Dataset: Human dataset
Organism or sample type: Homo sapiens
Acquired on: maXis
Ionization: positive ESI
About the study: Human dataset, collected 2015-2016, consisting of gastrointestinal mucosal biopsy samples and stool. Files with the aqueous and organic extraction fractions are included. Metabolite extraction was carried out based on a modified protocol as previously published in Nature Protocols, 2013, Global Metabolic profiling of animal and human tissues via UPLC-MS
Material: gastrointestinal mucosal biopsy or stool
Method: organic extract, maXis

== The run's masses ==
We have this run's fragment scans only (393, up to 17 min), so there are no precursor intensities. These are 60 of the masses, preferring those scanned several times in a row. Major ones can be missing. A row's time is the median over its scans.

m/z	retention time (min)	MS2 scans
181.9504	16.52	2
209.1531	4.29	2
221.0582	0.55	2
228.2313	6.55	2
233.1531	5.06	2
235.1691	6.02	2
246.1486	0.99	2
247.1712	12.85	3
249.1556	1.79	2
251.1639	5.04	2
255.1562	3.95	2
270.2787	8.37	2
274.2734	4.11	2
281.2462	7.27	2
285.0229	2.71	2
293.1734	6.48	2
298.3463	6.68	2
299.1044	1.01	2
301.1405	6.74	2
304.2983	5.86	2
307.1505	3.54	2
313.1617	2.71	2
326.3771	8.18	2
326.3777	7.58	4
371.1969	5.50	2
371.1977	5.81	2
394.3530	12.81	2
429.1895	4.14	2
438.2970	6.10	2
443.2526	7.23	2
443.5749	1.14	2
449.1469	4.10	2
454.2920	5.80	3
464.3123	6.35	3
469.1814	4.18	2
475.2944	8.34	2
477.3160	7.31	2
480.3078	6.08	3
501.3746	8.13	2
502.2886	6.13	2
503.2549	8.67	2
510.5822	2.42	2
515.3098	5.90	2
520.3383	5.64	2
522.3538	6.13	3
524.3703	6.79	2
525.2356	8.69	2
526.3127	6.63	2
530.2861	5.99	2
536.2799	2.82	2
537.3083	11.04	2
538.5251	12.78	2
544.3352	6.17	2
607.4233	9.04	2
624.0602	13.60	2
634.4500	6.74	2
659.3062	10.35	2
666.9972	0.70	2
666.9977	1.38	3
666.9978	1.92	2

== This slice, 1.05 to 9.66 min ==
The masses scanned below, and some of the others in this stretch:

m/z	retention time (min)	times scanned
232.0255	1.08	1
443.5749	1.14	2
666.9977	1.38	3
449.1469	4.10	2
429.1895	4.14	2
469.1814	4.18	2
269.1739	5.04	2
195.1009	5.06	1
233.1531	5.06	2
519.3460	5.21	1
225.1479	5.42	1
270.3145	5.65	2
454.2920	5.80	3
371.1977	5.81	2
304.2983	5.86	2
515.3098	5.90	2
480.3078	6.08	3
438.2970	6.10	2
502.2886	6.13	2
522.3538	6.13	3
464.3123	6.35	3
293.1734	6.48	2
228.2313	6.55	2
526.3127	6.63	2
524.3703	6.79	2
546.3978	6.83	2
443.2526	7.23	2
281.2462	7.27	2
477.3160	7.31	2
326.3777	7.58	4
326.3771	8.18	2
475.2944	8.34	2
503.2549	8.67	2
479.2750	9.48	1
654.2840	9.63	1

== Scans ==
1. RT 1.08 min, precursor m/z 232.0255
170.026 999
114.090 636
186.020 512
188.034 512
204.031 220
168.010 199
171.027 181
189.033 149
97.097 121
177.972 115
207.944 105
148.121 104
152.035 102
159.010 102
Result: Ion formula probably C8H10NO5S+. A better scan would help confirm this.
Annotated peaks:
  152.035 C7H6NO3+ (CH4O2S lost)
  159.010 C6H7O3S+ (C2H3NO2 lost)
  168.010 C7H6NO2S+ (CH2O2 + H2O lost)
  170.026 C7H8NO2S+ (CH2O3 lost)
  186.020 C7H8NO3S+ (CH2O2 lost)
  204.031 C7H10NO4S+ (CO lost)

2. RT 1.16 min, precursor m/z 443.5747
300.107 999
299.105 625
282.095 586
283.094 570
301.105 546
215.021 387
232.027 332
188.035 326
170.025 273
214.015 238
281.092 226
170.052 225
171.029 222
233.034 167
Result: No confident formula. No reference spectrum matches.

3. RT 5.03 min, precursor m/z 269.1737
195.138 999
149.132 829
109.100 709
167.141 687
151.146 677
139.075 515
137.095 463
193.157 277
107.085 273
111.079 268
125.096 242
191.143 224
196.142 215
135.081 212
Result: The ion is C15H25O4+.
Annotated peaks:
  107.085 C8H11+
  109.100 C8H13+
  111.079 C7H11O+
  125.096 C8H13O+
  135.081 C9H11O+
  137.095 C9H13O+
  139.075 C8H11O2+
  149.132 C11H17+
  167.141 C11H19O+
  191.143 C13H19O+ (C2H6O3 lost)
  193.157 C13H21O+ (C2H4O3 lost)
  195.138 C12H19O2+ (C3H6O2 lost)

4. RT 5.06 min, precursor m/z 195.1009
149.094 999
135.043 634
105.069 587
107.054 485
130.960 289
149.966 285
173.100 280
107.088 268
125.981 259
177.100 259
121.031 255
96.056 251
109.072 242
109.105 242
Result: Ion formula probably C11H15O3+. Possibly formed in the source. Some main peaks are unassigned, so the spectrum may be mixed.

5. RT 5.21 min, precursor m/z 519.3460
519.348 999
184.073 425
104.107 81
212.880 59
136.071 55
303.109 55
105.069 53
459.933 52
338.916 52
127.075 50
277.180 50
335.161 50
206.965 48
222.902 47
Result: Fragments with one fitting formula: 105.069 C8H9+, 104.107 C5H14NO+. Often a marker: 104.107 (choline); isomers are possible. No confident formula. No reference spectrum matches.

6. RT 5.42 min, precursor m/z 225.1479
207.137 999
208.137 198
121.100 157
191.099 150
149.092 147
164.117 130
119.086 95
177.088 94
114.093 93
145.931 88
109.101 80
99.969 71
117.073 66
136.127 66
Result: The ion is C13H21O3+.
Annotated peaks:
  109.101 C8H13+
  119.086 C9H11+
  121.100 C9H13+
  207.137 C13H19O2+ (H2O lost)

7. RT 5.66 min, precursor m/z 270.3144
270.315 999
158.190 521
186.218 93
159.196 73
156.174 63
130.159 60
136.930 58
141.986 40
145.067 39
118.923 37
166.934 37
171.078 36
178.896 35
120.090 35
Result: The ion is C18H40N+. Possibly formed in the source.
Annotated peaks:
  130.159 C8H20N+
  156.174 C10H22N+
  158.190 C10H24N+
  270.315 precursor

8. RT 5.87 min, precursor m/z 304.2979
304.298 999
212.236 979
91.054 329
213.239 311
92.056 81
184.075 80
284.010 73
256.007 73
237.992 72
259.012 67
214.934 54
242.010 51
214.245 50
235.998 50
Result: The ion is C21H38N+. Class: Benzene and substituted derivatives. A better scan would help confirm this.
Annotated peaks:
  91.054 C7H7+
  212.236 C14H30N+ (C7H8 lost)
  304.298 precursor

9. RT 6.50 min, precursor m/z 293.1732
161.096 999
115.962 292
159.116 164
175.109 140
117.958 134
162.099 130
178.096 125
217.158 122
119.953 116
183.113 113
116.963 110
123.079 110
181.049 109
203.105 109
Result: The ion is C17H25O4+.
Annotated peaks:
  123.079 C8H11O+
  159.116 C12H15+
  161.096 C11H13O+
  181.049 C9H9O4+
  203.105 C13H15O2+ (C4H10O2 lost)
  217.158 C15H21O+ (C2H4O3 lost)

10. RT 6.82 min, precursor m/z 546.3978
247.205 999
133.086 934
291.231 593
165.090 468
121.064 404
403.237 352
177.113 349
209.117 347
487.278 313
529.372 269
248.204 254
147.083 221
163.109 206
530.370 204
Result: The ion is C29H56NO8+.
Annotated peaks:
  121.064 C8H9O+
  165.090 C10H13O2+
  209.117 C12H17O3+
  247.205 C17H27O+
  291.231 C19H31O2+
  529.372 C29H53O8+ (NH3 lost)
  530.370 C28H52NO8+ (CH4 lost)

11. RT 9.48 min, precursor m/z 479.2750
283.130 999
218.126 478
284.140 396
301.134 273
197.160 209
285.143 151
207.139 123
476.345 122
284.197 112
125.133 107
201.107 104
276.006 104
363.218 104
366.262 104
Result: Fragments with one fitting formula: 125.133 C9H17+. No confident formula. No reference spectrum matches.

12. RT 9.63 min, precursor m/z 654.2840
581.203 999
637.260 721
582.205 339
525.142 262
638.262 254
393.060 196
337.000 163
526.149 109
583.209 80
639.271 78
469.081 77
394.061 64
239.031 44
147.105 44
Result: Precursor loses NH3 to 637.260. Ranked ion formulas (unconfirmed): C34H44N3O8S+, score 0.18. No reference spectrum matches.

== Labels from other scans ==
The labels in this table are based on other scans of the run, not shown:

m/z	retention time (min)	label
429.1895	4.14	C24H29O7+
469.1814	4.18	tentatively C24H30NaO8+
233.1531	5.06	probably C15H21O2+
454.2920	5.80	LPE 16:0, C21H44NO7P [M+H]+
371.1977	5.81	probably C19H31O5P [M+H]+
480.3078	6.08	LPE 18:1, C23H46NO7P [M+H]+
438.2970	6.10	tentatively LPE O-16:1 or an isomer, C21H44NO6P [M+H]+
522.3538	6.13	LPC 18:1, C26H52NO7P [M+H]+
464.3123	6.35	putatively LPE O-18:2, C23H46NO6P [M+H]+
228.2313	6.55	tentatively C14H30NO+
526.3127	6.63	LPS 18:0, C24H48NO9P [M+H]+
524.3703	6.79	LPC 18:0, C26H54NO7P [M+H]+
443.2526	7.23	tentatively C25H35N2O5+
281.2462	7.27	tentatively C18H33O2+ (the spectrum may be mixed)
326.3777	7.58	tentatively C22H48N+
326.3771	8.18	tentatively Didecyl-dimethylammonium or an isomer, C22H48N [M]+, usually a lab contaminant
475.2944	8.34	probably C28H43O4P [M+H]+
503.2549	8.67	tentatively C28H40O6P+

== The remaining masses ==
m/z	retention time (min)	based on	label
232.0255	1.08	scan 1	tentatively C8H10NO5S+
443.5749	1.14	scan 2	no label
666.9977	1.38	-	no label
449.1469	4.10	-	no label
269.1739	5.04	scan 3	C15H25O4+
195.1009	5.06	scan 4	tentatively C11H15O3+ (the spectrum may be mixed)
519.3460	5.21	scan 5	no label
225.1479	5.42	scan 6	C13H21O3+
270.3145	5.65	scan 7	C18H40N+
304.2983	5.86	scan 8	probably C21H38N+
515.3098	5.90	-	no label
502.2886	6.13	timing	probably [M+Na]+ of the molecule that gives 480.3078 (LPE 18:1)
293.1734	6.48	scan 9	C17H25O4+
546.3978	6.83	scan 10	C29H56NO8+
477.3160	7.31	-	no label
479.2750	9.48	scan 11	no label
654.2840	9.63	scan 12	no label

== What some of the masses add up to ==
- At 6.08 min, 2 masses probably come from one molecule, LPE 18:1 (C23H46NO7P): 480.3078 [M+H]+ and 502.2886 [M+Na]+.